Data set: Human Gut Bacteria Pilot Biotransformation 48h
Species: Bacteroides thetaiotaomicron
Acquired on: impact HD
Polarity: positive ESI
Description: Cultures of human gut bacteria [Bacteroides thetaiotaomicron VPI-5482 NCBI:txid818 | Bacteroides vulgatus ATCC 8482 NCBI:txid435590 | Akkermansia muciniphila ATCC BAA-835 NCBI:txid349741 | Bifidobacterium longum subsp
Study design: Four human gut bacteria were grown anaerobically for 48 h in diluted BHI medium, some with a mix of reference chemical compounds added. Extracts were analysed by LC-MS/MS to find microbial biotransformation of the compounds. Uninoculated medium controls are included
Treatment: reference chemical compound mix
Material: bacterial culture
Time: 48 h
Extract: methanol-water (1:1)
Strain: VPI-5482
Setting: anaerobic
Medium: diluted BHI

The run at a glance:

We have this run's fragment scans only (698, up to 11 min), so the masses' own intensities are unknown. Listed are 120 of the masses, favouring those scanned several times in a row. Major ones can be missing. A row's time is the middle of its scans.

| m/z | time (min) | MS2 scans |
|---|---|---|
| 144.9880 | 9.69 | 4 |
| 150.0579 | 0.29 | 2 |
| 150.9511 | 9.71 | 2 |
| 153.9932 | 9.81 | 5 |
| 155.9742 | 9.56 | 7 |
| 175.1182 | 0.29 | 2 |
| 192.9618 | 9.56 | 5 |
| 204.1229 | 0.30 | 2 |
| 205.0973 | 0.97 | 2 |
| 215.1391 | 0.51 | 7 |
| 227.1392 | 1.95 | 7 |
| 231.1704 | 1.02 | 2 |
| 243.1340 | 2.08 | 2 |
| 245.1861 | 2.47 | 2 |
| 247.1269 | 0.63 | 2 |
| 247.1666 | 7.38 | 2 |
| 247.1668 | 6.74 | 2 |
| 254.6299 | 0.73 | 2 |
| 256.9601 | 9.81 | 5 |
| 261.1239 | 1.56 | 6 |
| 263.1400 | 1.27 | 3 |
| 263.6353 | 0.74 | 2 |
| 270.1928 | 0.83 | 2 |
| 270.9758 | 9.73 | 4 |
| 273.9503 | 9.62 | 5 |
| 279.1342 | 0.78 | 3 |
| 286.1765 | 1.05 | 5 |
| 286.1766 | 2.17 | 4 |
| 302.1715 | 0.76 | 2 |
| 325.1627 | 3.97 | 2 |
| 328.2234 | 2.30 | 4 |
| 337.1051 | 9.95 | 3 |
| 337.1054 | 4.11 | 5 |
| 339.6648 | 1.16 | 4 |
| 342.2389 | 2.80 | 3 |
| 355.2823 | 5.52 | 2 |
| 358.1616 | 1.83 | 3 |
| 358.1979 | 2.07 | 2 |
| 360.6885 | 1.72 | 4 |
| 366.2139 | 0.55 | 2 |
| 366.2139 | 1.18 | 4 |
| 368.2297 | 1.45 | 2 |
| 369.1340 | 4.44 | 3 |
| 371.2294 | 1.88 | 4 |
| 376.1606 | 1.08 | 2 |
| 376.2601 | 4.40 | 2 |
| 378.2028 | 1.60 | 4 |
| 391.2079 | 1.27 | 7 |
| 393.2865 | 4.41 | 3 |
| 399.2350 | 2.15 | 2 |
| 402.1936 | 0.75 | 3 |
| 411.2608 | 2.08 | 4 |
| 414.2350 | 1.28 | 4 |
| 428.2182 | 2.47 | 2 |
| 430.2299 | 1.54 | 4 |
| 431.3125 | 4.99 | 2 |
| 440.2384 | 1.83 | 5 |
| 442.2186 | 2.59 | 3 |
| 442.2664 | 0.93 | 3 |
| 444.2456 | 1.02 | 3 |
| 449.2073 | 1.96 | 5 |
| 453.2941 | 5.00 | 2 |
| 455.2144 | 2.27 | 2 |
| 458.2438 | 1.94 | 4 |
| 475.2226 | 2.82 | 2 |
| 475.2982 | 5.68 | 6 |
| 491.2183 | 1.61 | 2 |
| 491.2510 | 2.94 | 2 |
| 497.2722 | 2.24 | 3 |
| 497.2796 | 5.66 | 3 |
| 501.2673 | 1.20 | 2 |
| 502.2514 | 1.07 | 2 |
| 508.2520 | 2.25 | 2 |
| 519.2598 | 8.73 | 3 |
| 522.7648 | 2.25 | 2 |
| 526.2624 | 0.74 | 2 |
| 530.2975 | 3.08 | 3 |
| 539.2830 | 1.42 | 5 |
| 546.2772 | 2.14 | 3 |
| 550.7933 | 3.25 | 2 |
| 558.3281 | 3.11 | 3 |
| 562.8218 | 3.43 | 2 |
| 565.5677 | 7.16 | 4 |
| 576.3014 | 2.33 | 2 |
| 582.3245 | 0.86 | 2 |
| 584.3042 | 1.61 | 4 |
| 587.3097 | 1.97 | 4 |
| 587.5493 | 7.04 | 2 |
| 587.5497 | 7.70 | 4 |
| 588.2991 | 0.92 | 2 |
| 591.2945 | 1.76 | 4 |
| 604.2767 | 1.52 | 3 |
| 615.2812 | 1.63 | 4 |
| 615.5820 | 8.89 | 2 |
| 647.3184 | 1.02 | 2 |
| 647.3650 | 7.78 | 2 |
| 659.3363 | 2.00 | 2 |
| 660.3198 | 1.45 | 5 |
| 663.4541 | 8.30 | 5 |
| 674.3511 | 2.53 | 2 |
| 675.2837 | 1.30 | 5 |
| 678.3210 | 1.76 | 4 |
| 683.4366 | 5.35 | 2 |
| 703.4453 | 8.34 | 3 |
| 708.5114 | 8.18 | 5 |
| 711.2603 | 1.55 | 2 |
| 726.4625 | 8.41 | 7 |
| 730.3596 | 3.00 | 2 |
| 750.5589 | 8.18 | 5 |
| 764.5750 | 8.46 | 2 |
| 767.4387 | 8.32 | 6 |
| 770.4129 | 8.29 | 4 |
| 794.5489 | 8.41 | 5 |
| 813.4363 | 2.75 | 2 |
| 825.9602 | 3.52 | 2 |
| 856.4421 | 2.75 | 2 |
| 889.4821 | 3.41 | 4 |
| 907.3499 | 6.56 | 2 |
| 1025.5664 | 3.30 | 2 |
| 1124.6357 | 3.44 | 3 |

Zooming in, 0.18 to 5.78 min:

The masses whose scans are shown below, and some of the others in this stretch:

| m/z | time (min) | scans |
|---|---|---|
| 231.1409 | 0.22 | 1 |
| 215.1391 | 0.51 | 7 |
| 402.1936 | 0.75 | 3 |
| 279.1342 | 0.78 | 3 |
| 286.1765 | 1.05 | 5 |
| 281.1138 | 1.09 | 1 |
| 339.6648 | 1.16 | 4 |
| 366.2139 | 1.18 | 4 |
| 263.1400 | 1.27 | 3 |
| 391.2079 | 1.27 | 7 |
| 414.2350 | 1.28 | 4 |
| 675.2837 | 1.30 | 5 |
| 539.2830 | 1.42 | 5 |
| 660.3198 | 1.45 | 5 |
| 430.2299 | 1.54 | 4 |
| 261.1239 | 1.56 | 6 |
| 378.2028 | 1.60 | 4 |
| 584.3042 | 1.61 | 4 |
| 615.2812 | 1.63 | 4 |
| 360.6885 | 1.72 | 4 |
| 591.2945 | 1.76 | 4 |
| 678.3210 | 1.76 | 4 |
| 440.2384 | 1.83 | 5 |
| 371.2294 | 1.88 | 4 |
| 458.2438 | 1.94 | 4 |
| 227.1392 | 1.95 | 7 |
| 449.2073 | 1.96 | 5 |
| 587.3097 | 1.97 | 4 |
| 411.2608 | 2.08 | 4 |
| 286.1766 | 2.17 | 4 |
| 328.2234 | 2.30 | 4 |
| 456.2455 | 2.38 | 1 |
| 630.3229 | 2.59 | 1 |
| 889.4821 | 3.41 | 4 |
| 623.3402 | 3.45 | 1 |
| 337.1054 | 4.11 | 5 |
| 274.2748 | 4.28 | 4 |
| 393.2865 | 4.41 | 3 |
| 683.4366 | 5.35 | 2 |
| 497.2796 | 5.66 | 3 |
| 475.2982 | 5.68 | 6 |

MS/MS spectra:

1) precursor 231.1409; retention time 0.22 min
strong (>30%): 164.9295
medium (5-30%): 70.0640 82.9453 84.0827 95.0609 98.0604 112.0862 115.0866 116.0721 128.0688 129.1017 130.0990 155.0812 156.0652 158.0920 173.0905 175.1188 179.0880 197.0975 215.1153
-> No confident match or formula.

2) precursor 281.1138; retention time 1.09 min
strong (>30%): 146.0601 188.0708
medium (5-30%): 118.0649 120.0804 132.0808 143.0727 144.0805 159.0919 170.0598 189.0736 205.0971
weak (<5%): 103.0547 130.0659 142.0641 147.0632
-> Ion formula probably C13H17N2O5+.
Fragment ions: 118.0649 C8H8N+; 120.0804 C8H10N+; 132.0808 C9H10N+; 144.0805 C10H10N+; 146.0601 C9H8NO+; 159.0919 C10H11N2+; 170.0598 C11H8NO+; 188.0708 C11H10NO2+ (loss of C2H7NO3); 205.0971 C11H13N2O2+ (loss of C2H4O3)

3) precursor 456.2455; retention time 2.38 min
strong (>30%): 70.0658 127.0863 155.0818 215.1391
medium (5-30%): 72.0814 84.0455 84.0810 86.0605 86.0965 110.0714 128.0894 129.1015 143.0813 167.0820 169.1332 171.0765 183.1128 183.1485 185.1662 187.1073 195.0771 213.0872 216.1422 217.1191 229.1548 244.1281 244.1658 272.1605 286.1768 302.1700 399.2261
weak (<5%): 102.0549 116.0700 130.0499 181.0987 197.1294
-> Likely formula C20H33N5O7 ([M+H]+, ion C20H34N5O7+).
Chance of each structure for C20H33N5O7 [M+H]+: CC(C)C(NC(=O)C1CCCN1C(=O)C(CO)NC(=O)C1CCCN1C(=O)CN)C(=O)O (in silico): 17%; other: 83%
Fragment ions: 70.0658 C4H8N+; 72.0814 C4H10N+; 84.0810 C5H10N+; 86.0605 C4H8NO+; 86.0965 C5H12N+; 102.0549 C4H8NO2+; 110.0714 C5H8N3+; 116.0700 C5H10NO2+; 127.0863 C6H11N2O+; 129.1015 C6H13N2O+; 130.0499 C5H8NO3+; 143.0813 C6H11N2O2+; 155.0818 C7H11N2O2+; 167.0820 C8H11N2O2+; 169.1332 C9H17N2O+; 171.0765 C7H11N2O3+; 183.1128 C9H15N2O2+; 183.1485 C10H19N2O+; 187.1073 C8H15N2O3+; 195.0771 C9H11N2O3+; 197.1294 C10H17N2O2+; 213.0872 C9H13N2O4+; 215.1391 C10H19N2O3+; 217.1191 C9H17N2O4+; 229.1548 C11H21N2O3+; 244.1281 C10H18N3O4+; 244.1658 C11H22N3O3+; 272.1605 C12H22N3O4+; 286.1768 C13H24N3O4+; 302.1700 C13H24N3O5+

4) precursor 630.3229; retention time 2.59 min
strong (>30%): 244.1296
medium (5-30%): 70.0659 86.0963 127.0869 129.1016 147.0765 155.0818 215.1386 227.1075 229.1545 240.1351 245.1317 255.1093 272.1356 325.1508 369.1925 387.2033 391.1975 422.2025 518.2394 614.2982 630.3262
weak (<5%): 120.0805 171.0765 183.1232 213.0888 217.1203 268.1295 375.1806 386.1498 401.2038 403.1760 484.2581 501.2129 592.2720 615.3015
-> Likely formula C30H43N7O8 ([M+H]+, ion C30H44N7O8+).
Chance of each structure for C30H43N7O8 [M+H]+: NCCCCC(NC(=O)C1CCC(=O)N1)C(=O)NC(Cc1ccccc1)C(=O)N1CCCC1C(=O)NC(CCC(N)=O)C(=O)O (in silico): 23%; other: 77%
Fragment ions: 70.0659 C4H8N+; 86.0963 C5H12N+; 120.0805 C8H10N+; 127.0869 C6H11N2O+; 129.1016 C6H13N2O+; 147.0765 C5H11N2O3+; 155.0818 C7H11N2O2+; 171.0765 C7H11N2O3+; 213.0888 C10H9N6+; 215.1386 C10H19N2O3+; 227.1075 C15H15O2+; 229.1545 C11H21N2O3+; 240.1351 C11H18N3O3+; 255.1093 C10H15N4O4+; 272.1356 C10H18N5O4+; 325.1508 C14H21N4O5+; 369.1925 C20H25N4O3+; 387.2033 C20H27N4O4+; 391.1975 C19H27N4O5+; 422.2025 C19H28N5O6+; 518.2394 C28H32N5O5+; 630.3262 precursor

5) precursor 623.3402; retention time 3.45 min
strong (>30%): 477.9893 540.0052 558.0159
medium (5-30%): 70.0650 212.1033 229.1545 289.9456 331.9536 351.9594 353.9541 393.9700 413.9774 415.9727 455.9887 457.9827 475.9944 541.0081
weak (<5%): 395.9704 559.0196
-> Ion formula probably C29H47N6O9+. This spectrum alone may not be enough to confirm it.

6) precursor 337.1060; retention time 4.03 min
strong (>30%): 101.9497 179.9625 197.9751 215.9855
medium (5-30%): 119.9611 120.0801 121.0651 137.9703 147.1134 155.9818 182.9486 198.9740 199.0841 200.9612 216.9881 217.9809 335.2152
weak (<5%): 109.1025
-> By mass alone: 121.0651 C8H9O+, 120.0801 C8H10N+.

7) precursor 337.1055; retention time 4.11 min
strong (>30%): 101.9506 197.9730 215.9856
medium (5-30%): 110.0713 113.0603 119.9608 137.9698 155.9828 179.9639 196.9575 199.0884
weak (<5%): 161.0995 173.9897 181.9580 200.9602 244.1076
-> By mass alone: 113.0603 C6H9O2+, 110.0713 C5H8N3+.

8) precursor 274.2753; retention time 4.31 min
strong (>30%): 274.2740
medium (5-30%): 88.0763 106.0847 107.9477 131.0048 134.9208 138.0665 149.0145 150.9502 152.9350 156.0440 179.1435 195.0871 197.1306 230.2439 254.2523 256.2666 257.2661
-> Ion formula C16H36NO2+; adduct and structure open. A better scan would help confirm this.

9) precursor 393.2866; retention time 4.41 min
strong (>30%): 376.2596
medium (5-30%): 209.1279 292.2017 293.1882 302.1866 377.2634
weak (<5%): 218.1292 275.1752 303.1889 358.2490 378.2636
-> Tentatively CC(C)(C)C(=O)Nc1cc(NC(=O)C(C)(C)C)cc(NC(=O)C(C)(C)C)c1 (C21H33N3O3, [M+NH4]+).
Chance of each structure for C21H33N3O3 [M+NH4]+: CC(C)(C)C(=O)Nc1cc(NC(=O)C(C)(C)C)cc(NC(=O)C(C)(C)C)c1: 67%; N-[3,5-bis(2-methylbutanoylamino)phenyl]-2-methylbutanamide, CCC(C)C(=O)Nc1cc(NC(=O)C(C)CC)cc(NC(=O)C(C)CC)c1: 5%; other: 28%
Fragment ions: 209.1279 C11H17N2O2+; 292.2017 C16H26N3O2+; 302.1866 C19H26O3+•; 376.2596 C21H34N3O3+ (loss of NH3)

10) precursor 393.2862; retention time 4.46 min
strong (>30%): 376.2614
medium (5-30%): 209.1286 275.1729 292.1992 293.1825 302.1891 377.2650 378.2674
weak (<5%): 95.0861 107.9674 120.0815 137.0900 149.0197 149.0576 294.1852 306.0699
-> Ion formula C21H37N4O3+; adduct and structure open. This ion alone may not settle the call.

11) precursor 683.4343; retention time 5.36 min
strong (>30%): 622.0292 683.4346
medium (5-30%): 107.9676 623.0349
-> Ion formula probably C35H64NaO11+. This ion alone may not settle the call.

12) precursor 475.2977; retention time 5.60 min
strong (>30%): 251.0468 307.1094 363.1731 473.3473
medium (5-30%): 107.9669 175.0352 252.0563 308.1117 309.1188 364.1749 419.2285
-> Tentatively bis(2,4-ditert-butylphenyl) hydrogen phosphate, CC(C)(C)c1ccc(OP(=O)(O)Oc2ccc(C(C)(C)C)cc2C(C)(C)C)c(C(C)(C)C)c1 (C28H43O4P, [M+H]+).
Chance of each structure for C28H43O4P [M+H]+: bis(2,4-ditert-butylphenyl) hydrogen phosphate, CC(C)(C)c1ccc(OP(=O)(O)Oc2ccc(C(C)(C)C)cc2C(C)(C)C)c(C(C)(C)C)c1: 56%; other: 44%
Fragment ions: 251.0468 C12H12O4P+; 307.1094 C16H20O4P+; 363.1731 C20H28O4P+

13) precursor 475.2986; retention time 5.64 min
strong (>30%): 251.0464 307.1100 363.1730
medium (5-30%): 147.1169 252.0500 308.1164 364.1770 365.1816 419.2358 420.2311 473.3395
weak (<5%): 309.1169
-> Likely formula C28H43O4P ([M+H]+, ion C28H44O4P+).
Fragment ions: 147.1169 C11H15+; 251.0464 C12H12O4P+; 307.1100 C16H20O4P+; 308.1164 C16H21O4P+•; 363.1730 C20H28O4P+; 419.2358 C24H36O4P+ (loss of C4H8)

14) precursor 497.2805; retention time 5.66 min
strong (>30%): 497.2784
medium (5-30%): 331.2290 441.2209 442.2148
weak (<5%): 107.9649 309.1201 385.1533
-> Comes out with scan 12, and together they fit one molecule, C28H43O4P, as [M+H]+ there and [M+Na]+ here. Going by this scan only: Ion formula probably C24H41N4O5S+. A better scan would help confirm this.

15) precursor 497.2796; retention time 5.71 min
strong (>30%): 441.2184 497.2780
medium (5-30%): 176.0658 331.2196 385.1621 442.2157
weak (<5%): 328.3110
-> Comes out with scan 12, and together they fit one molecule, C28H43O4P, as [M+H]+ there and [M+Na]+ here. Going by this scan only: Tentatively Cc1c(C)c(S(=O)(=O)NC(N)=NCCCC(N)C(=O)OC(C)(C)C)c(C)c2c1OC(C)(C)CC2 (C24H40N4O5S, [M+H]+). A better scan would help confirm this.
Chance of each structure for C24H40N4O5S [M+H]+: Cc1c(C)c(S(=O)(=O)NC(N)=NCCCC(N)C(=O)OC(C)(C)C)c(C)c2c1OC(C)(C)CC2: 62%; other: 38%
Fragment ions: 176.0658 C5H10N3O4+; 331.2196 C20H31N2S+; 441.2184 C20H33N4O5S+ (loss of C4H8); 497.2780 precursor

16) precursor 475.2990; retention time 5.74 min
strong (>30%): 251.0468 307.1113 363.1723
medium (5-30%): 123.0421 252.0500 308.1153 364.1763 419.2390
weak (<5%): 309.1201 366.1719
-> Likely formula C28H43O4P ([M+H]+, ion C28H44O4P+). A better scan would help confirm this.
Chance of each structure for C28H43O4P [M+H]+: bis(2,4-ditert-butylphenyl) hydrogen phosphate, CC(C)(C)c1ccc(OP(=O)(O)Oc2ccc(C(C)(C)C)cc2C(C)(C)C)c(C(C)(C)C)c1: 40%; other: 60%
Fragment ions: 251.0468 C12H12O4P+; 363.1723 C20H28O4P+

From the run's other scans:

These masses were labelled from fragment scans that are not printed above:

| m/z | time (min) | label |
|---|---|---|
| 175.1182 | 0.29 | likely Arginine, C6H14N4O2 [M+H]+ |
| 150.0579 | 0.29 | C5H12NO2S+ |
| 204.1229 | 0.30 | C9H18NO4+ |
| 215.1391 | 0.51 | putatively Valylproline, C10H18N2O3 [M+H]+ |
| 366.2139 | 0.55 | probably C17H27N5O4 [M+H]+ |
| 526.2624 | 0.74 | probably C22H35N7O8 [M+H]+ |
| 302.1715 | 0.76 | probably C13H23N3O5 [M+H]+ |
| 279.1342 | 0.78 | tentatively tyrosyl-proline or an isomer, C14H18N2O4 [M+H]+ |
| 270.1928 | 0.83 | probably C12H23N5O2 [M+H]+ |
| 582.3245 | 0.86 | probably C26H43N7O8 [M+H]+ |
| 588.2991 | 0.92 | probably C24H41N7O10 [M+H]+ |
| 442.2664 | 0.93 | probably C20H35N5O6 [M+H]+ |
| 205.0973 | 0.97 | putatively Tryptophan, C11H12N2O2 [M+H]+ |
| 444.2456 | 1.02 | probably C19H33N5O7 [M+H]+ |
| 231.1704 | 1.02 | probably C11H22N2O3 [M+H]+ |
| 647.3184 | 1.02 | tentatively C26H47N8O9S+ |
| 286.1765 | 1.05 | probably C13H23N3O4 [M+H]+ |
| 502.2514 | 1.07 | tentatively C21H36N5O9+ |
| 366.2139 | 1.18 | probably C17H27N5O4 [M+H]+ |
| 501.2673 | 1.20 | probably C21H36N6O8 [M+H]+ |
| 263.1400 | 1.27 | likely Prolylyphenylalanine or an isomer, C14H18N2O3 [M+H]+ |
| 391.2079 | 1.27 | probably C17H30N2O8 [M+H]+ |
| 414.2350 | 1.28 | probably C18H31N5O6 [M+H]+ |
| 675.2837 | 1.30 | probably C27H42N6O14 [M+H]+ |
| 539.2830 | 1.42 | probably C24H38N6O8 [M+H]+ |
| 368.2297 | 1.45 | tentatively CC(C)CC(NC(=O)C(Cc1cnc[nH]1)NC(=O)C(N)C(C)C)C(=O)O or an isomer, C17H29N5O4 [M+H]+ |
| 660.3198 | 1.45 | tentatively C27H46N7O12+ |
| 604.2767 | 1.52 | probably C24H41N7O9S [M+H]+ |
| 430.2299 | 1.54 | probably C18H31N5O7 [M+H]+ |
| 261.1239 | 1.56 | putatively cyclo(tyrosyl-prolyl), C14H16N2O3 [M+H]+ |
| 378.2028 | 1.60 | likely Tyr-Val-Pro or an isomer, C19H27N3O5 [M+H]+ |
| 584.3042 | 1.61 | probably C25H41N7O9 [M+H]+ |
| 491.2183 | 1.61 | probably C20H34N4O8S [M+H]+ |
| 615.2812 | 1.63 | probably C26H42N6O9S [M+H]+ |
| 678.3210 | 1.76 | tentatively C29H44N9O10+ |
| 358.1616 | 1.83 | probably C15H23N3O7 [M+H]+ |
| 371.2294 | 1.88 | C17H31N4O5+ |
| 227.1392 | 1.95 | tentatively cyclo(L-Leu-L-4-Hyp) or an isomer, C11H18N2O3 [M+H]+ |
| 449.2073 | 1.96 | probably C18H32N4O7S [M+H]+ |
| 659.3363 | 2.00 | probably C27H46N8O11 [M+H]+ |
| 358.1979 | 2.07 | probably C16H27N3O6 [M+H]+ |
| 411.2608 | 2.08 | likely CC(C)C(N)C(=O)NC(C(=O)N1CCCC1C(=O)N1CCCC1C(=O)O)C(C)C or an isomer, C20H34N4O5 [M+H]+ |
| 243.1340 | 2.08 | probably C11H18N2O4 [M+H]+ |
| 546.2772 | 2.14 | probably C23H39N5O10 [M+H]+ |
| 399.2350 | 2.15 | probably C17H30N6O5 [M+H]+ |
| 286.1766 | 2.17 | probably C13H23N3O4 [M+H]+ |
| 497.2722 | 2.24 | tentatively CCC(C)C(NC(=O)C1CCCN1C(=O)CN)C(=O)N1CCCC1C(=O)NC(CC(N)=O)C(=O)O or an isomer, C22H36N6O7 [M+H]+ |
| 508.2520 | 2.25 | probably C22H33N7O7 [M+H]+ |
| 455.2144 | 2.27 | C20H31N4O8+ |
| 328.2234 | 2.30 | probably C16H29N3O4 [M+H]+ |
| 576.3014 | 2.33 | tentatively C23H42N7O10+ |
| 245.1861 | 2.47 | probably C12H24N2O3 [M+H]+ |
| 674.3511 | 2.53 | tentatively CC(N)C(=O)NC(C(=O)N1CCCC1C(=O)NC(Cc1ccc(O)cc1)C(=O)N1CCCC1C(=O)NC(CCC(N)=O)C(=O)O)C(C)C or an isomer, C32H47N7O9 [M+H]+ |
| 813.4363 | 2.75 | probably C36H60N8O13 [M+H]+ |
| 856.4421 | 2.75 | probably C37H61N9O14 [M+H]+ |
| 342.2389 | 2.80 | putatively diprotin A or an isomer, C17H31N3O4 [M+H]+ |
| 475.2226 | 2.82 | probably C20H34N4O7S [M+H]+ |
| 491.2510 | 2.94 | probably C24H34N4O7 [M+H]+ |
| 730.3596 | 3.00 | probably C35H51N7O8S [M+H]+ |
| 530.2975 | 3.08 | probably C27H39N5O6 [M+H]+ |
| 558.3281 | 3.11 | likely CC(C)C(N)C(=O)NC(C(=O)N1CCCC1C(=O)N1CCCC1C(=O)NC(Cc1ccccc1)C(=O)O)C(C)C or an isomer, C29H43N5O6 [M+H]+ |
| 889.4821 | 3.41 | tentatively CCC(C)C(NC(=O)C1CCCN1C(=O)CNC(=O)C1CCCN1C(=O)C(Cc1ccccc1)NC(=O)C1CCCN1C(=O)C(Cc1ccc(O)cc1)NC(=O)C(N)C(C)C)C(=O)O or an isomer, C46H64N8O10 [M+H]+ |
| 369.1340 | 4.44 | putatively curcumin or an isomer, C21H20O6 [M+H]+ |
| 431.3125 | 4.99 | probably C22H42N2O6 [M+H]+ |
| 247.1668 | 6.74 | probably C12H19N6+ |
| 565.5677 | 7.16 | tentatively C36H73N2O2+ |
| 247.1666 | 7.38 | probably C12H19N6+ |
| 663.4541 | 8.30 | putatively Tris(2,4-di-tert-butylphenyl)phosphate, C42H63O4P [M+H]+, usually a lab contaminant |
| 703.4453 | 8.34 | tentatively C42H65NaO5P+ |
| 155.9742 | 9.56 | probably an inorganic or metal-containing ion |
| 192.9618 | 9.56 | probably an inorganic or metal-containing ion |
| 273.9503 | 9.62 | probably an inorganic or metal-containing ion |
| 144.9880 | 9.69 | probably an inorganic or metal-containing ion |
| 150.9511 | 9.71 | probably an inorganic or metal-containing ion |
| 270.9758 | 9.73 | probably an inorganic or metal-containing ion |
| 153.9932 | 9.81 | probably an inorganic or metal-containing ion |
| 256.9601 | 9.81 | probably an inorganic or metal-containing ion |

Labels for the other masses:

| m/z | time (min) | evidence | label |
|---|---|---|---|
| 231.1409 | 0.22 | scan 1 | unlabelled |
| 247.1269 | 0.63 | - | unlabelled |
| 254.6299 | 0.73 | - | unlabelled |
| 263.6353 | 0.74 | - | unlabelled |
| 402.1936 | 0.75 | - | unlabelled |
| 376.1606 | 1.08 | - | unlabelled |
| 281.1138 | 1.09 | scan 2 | tentatively C13H17N2O5+ |
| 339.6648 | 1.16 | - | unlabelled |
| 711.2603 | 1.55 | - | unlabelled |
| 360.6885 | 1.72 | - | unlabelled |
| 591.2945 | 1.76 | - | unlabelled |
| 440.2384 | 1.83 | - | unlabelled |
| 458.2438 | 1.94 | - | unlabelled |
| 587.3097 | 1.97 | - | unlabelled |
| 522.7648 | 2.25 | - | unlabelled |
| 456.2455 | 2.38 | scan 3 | probably C20H33N5O7 [M+H]+ |
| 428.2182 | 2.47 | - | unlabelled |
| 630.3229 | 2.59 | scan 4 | probably C30H43N7O8 [M+H]+ |
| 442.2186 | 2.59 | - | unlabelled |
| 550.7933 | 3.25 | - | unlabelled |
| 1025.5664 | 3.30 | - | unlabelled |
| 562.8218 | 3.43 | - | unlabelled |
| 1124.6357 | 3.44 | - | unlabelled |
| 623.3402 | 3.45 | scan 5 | tentatively C29H47N6O9+ |
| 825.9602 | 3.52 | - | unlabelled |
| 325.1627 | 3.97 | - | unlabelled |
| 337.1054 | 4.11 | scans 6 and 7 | unlabelled |
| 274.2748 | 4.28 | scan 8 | probably C16H36NO2+ |
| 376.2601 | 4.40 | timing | probably [M+H]+ of the molecule that gives 393.2865 (C21H33N3O3), usually a lab contaminant |
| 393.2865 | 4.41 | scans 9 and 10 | tentatively CC(C)(C)C(=O)Nc1cc(NC(=O)C(C)(C)C)cc(NC(=O)C(C)(C)C)c1, C21H33N3O3 [M+NH4]+, usually a lab contaminant |
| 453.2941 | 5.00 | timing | probably [M+Na]+ of the molecule that gives 431.3125 (C22H42N2O6) |
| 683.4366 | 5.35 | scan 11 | tentatively C35H64NaO11+ |
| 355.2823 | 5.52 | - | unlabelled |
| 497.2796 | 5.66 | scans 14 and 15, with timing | tentatively Cc1c(C)c(S(=O)(=O)NC(N)=NCCCC(N)C(=O)OC(C)(C)C)c(C)c2c1OC(C)(C)CC2, C24H40N4O5S [M+H]+, though it may just be [M+Na]+ of the molecule that gives 475.2982 (C28H43O4P), usually a lab contaminant |
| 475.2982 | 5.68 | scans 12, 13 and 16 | tentatively bis(2,4-ditert-butylphenyl) hydrogen phosphate, C28H43O4P [M+H]+, usually a lab contaminant |
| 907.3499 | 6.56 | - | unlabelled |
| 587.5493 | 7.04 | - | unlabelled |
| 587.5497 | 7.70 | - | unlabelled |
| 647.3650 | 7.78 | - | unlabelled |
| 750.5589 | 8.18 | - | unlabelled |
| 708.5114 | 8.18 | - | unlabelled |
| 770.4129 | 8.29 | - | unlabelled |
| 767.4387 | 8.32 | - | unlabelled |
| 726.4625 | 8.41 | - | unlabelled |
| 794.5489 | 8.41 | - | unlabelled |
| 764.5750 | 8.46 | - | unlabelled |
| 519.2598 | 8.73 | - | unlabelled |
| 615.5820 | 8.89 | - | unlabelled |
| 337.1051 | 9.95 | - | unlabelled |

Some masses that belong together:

- At 4.41 min, 2 masses probably come from one molecule, tentatively CC(C)(C)C(=O)Nc1cc(NC(=O)C(C)(C)C)cc(NC(=O)C(C)(C)C)c1 (C21H33N3O3), usually a lab contaminant: 393.2865 [M+NH4]+ and 376.2601 [M+H]+.
- At 4.99 min, 2 masses probably come from one molecule, C22H42N2O6: 431.3125 [M+H]+ and 453.2941 [M+Na]+.